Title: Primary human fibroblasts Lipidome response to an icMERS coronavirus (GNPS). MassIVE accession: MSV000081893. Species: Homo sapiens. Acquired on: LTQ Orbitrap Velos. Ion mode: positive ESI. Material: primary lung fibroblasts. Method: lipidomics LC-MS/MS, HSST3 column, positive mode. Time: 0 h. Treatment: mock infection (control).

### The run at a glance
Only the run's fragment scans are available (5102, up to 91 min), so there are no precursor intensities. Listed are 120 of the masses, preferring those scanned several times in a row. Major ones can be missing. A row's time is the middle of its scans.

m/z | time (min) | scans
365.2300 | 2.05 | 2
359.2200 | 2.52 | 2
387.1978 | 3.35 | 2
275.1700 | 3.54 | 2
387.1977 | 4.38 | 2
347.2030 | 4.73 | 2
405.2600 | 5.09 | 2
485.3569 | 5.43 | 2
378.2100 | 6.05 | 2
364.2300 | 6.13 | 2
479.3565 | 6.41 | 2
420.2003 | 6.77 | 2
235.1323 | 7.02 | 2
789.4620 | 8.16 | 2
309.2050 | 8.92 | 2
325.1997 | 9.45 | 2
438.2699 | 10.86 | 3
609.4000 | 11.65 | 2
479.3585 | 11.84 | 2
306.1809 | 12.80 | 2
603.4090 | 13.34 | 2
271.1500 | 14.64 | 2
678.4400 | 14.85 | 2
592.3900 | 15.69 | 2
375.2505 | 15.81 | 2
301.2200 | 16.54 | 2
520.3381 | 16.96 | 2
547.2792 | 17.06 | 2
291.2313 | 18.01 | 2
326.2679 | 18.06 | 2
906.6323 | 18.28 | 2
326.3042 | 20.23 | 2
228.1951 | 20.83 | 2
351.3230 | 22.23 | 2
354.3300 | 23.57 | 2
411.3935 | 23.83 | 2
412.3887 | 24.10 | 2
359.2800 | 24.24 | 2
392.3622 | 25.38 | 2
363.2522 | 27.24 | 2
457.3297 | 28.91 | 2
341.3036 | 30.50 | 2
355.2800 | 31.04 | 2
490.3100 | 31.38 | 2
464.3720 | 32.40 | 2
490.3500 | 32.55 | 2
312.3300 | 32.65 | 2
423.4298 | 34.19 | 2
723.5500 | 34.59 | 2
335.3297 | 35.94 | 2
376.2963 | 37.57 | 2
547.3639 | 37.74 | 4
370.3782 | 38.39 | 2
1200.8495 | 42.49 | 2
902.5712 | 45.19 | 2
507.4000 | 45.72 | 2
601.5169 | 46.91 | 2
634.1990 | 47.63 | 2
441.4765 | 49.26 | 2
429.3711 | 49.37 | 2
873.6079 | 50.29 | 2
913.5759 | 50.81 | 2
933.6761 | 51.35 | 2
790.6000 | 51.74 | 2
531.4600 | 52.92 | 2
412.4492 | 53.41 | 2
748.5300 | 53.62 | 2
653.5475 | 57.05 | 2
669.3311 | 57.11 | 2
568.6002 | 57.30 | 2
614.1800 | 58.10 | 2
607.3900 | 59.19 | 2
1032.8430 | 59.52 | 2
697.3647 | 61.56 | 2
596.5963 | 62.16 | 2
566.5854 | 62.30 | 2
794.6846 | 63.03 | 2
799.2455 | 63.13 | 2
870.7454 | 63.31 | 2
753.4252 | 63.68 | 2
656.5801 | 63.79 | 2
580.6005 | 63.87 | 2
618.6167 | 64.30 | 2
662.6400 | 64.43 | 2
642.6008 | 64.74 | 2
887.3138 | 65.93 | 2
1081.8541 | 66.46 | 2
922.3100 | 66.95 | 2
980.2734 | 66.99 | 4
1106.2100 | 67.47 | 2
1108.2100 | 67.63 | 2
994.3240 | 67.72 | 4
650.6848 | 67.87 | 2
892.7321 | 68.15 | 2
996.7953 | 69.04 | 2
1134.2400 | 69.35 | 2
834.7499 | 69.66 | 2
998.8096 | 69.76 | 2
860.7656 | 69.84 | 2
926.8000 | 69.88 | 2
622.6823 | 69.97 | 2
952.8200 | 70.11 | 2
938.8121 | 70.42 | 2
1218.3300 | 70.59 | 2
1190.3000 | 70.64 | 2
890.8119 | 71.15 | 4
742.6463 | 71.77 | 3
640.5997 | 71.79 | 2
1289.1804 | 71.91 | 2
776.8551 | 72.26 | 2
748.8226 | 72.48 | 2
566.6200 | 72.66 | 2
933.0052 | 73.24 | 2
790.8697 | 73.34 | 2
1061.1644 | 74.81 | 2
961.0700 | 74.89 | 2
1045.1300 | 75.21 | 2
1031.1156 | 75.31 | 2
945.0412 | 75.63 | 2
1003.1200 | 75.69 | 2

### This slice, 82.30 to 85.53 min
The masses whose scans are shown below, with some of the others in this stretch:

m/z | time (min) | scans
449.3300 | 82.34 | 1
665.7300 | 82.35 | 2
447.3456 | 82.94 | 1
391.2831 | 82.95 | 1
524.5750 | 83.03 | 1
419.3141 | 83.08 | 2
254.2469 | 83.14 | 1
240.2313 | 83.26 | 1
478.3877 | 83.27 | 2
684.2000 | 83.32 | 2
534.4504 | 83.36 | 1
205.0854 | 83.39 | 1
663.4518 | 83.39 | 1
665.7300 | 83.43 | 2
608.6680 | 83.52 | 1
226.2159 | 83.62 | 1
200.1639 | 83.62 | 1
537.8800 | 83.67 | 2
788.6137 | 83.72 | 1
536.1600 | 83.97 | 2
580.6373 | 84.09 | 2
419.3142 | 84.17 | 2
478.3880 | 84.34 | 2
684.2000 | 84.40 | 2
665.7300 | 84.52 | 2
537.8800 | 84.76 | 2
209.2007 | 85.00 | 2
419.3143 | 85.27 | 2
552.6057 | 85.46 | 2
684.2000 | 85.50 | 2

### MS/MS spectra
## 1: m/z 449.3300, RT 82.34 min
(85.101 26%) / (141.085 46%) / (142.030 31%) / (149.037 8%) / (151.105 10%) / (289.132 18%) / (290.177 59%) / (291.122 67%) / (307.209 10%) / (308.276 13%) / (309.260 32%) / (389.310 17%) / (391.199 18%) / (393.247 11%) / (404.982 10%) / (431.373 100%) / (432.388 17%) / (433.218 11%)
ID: Losses from the precursor: C2H4O2 to 389.310. Fragments with one fitting formula: 85.101 C6H13+. Formula: undetermined. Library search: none.

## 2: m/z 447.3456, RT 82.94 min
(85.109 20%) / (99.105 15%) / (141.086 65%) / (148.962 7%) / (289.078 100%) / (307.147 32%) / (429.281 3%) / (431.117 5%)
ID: Tentative composition C28H47O4+. This scan alone may not settle the call. Some main peaks are unassigned, so the spectrum may be mixed.

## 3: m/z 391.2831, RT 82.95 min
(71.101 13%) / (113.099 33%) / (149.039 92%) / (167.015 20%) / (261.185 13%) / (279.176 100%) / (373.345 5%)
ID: Tentative composition C24H39O4+. Some main peaks are unassigned, so the spectrum may be mixed.

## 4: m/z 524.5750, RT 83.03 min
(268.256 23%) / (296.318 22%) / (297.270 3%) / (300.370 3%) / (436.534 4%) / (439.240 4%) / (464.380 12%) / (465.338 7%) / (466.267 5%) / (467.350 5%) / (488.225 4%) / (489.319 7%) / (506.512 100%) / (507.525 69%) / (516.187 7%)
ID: Tentative composition C35H74NO+. This scan alone may not settle the call.

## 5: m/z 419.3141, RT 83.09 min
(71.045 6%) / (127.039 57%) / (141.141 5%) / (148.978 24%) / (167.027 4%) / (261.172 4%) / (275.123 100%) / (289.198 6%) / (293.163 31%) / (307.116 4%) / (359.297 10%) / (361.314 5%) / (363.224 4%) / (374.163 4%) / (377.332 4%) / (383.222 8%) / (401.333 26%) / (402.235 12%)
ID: Tentative composition C26H43O4+. This scan alone may not settle the call. Some main peaks are unassigned, so the spectrum may be mixed.

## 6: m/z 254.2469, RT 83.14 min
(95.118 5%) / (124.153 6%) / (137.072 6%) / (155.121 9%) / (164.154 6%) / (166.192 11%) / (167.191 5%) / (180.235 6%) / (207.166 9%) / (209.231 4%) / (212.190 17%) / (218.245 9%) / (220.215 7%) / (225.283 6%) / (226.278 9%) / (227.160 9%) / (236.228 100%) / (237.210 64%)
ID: Tentative composition C16H32NO+. This scan alone may not settle the call. Some main peaks are unassigned, so the spectrum may be mixed.

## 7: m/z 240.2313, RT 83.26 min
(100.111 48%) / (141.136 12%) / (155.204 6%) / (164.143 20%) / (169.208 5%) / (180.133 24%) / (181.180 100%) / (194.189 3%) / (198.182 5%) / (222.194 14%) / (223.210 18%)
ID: Tentative composition C15H30NO+. Some main peaks are unassigned, so the spectrum may be mixed.

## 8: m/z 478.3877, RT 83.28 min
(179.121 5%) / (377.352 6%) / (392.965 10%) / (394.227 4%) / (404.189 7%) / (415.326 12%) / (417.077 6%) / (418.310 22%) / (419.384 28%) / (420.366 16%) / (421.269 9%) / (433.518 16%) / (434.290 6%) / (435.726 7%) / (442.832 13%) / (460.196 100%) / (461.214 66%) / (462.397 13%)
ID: Tentative composition C29H52NO4+. Some main peaks are unassigned, so the spectrum may be mixed.

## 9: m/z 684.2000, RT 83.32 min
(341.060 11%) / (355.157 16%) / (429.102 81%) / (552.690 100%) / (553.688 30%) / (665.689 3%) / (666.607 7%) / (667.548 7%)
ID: Likely siloxane background ion. This scan alone may not settle the call.

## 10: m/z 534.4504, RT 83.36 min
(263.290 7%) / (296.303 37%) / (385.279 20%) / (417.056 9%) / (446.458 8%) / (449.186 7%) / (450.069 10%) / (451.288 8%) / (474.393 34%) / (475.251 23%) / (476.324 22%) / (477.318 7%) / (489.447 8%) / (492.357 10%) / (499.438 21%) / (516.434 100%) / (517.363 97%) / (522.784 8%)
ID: Tentative composition C33H60NO4+. This scan alone may not settle the call.

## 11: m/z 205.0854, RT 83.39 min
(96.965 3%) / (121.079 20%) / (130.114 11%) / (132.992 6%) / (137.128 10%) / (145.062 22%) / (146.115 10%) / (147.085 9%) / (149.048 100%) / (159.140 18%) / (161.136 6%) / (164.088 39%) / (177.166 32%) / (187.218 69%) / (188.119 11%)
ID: Tentative composition C12H13O3+. This scan alone may not settle the call. Some main peaks are unassigned, so the spectrum may be mixed.

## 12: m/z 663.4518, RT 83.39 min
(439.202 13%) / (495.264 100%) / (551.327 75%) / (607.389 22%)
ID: [M+H]+ of C42H63O4P; probably Tris(2,4-di-tert-butylphenyl)phosphate, CC(C)(C)c1ccc(OP(=O)(Oc2ccc(C(C)(C)C)cc2C(C)(C)C)Oc2ccc(C(C)(C)C)cc2C(C)(C)C)c(C(C)(C)C)c1 or a near isomer. Class: Organic phosphoric acids and derivatives.
Chance of each structure for C42H63O4P [M+H]+:
Tris(2,4-di-tert-butylphenyl)phosphate, CC(C)(C)c1ccc(OP(=O)(Oc2ccc(C(C)(C)C)cc2C(C)(C)C)Oc2ccc(C(C)(C)C)cc2C(C)(C)C)c(C(C)(C)C)c1: 49%
tris(3,5-ditert-butylphenyl) phosphate, CC(C)(C)c1cc(OP(=O)(Oc2cc(C(C)(C)C)cc(C(C)(C)C)c2)Oc2cc(C(C)(C)C)cc(C(C)(C)C)c2)cc(C(C)(C)C)c1: 4%
other: 47%
Annotated peaks:
m/z 439.202 C26H32O4P+
m/z 495.264 C30H40O4P+ (C12H24 lost)
m/z 551.327 C34H48O4P+ (C8H16 lost)
m/z 607.389 C38H56O4P+ (C4H8 lost)

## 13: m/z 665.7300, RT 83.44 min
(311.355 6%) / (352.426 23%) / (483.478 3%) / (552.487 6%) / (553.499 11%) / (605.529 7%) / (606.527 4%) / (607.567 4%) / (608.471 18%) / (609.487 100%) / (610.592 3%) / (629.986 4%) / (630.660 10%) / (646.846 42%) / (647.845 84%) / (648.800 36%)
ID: Likely inorganic or metal-containing ion. This scan alone may not settle the call.

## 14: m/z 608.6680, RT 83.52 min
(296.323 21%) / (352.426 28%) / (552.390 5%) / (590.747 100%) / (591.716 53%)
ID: Tentative composition C41H86NO+. This scan alone may not settle the call.

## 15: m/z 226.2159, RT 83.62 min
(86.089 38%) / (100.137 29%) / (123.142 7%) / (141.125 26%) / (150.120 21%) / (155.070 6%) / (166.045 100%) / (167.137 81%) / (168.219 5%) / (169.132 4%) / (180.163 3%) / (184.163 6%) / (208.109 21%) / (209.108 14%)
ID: Tentative composition C14H28NO+. This scan alone may not settle the call. Some main peaks are unassigned, so the spectrum may be mixed.

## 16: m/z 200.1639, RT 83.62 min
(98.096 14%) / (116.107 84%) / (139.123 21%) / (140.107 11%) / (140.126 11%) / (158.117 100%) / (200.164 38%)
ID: Likely formula C11H21NO2 ([M+H]+, ion C11H22NO2+).
Annotated peaks:
m/z 98.096 C6H12N+ (C5H10O2 lost)
m/z 116.107 C6H14NO+ (C5H8O lost)
m/z 140.107 C8H14NO+ (C3H8O lost)
m/z 158.117 C8H16NO2+ (C3H6 lost)
m/z 200.164 C11H22NO2+ (precursor)

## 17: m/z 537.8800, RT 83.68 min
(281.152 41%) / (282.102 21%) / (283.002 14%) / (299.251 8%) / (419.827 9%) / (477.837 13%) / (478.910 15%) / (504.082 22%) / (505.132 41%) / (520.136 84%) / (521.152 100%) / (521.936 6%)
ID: Likely inorganic or metal-containing ion. This scan alone may not settle the call.

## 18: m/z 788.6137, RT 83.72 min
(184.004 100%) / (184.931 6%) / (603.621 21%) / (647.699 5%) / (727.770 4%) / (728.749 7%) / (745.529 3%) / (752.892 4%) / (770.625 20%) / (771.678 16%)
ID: Tentative composition C44H87NO8P+.

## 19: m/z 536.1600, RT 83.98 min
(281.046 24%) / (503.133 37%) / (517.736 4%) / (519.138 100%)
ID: Likely siloxane background ion. This scan alone may not settle the call.

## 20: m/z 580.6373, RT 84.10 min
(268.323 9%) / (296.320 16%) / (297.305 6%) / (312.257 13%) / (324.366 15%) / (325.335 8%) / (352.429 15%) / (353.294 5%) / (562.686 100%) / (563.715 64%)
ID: Tentative composition C39H82NO+. This scan alone may not settle the call.

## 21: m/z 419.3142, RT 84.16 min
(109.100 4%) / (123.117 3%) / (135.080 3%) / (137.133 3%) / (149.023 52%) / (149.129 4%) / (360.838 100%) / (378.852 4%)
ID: Likely formula C26H42O4 ([M+H]+, ion C26H43O4+). Some main peaks are unassigned, so the spectrum may be mixed.

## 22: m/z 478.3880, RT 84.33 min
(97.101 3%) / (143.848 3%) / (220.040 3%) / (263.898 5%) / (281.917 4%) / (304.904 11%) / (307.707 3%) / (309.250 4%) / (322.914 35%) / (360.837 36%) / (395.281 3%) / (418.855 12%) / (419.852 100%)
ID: Tentative composition C29H52NO4+. This scan alone may not settle the call. Some main peaks are unassigned, so the spectrum may be mixed.

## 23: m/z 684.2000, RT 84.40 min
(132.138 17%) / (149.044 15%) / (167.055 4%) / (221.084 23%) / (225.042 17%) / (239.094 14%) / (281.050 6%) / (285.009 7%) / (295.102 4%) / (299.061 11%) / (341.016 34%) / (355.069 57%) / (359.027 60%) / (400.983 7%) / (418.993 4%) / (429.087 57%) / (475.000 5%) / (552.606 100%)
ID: Likely siloxane background ion.

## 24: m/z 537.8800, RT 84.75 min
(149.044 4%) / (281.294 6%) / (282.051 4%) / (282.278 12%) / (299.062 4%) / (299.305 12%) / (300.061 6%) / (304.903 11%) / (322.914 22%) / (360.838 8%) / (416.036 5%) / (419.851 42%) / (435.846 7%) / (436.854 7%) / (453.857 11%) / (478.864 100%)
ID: Likely inorganic or metal-containing ion.

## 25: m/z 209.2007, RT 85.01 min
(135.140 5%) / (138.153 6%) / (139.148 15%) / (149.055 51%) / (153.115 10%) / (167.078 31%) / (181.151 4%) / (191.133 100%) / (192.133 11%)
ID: The ion is C13H25N2+. This scan alone may not settle the call. Some main peaks are unassigned, so the spectrum may be mixed.

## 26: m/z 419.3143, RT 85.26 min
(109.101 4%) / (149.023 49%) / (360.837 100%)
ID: Likely formula C26H42O4 ([M+H]+, ion C26H43O4+). Some main peaks are unassigned, so the spectrum may be mixed.

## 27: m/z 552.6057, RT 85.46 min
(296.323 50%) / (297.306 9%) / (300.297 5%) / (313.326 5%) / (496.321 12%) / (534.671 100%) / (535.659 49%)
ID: Tentative composition C37H78NO+. This scan alone may not settle the call.

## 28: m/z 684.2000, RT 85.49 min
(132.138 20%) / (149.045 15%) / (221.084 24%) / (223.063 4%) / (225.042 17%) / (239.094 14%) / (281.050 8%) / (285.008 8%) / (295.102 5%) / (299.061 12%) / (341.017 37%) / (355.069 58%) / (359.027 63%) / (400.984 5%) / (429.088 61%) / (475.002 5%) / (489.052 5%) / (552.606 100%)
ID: Likely siloxane background ion.

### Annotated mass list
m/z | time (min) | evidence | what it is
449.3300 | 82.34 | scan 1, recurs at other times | not assigned (perhaps background, or a peak's tail)
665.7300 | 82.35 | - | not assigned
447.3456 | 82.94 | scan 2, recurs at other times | tentatively C28H47O4+ (the spectrum may be mixed) (perhaps background, or a peak's tail)
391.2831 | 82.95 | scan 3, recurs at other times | tentatively C24H39O4+ (the spectrum may be mixed) (perhaps background, or a peak's tail)
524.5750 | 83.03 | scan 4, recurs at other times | tentatively C35H74NO+ (perhaps background, or a peak's tail)
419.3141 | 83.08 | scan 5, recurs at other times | tentatively C26H43O4+ (the spectrum may be mixed) (perhaps background, or a peak's tail)
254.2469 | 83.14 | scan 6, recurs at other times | tentatively C16H32NO+ (the spectrum may be mixed) (perhaps background, or a peak's tail)
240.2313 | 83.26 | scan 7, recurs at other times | tentatively C15H30NO+ (the spectrum may be mixed) (perhaps background, or a peak's tail)
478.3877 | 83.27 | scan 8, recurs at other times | tentatively C29H52NO4+ (the spectrum may be mixed) (perhaps background, or a peak's tail)
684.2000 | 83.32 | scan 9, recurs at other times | probably a siloxane background ion (perhaps background, or a peak's tail)
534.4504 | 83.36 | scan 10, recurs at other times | tentatively C33H60NO4+ (perhaps background, or a peak's tail)
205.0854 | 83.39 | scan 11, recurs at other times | tentatively C12H13O3+ (the spectrum may be mixed) (perhaps background, or a peak's tail)
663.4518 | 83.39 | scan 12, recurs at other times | likely Tris(2,4-di-tert-butylphenyl)phosphate or an isomer, C42H63O4P [M+H]+, usually a lab contaminant (perhaps background, or a peak's tail)
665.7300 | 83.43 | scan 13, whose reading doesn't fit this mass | not assigned
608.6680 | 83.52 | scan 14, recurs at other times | tentatively C41H86NO+ (perhaps background, or a peak's tail)
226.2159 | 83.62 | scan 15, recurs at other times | tentatively C14H28NO+ (the spectrum may be mixed) (perhaps background, or a peak's tail)
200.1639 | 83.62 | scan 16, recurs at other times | probably C11H21NO2 [M+H]+ (perhaps background, or a peak's tail)
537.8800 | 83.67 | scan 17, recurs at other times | probably an inorganic or metal-containing ion (perhaps background, or a peak's tail)
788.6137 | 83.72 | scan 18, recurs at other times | tentatively C44H87NO8P+ (perhaps background, or a peak's tail)
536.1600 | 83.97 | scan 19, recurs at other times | probably a siloxane background ion (perhaps background, or a peak's tail)
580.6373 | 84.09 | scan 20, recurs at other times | tentatively C39H82NO+ (perhaps background, or a peak's tail)
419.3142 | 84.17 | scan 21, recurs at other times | probably C26H42O4 [M+H]+ (the spectrum may be mixed) (perhaps background, or a peak's tail)
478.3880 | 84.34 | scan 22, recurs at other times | tentatively C29H52NO4+ (the spectrum may be mixed) (perhaps background, or a peak's tail)
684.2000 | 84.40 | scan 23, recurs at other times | probably a siloxane background ion (perhaps background, or a peak's tail)
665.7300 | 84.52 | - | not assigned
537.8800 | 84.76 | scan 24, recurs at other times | probably an inorganic or metal-containing ion (perhaps background, or a peak's tail)
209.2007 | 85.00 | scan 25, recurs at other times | probably C13H25N2+ (the spectrum may be mixed) (perhaps background, or a peak's tail)
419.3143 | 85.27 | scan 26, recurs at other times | probably C26H42O4 [M+H]+ (the spectrum may be mixed) (perhaps background, or a peak's tail)
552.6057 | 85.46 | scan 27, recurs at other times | tentatively C37H78NO+ (perhaps background, or a peak's tail)
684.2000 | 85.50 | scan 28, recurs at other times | probably a siloxane background ion (perhaps background, or a peak's tail)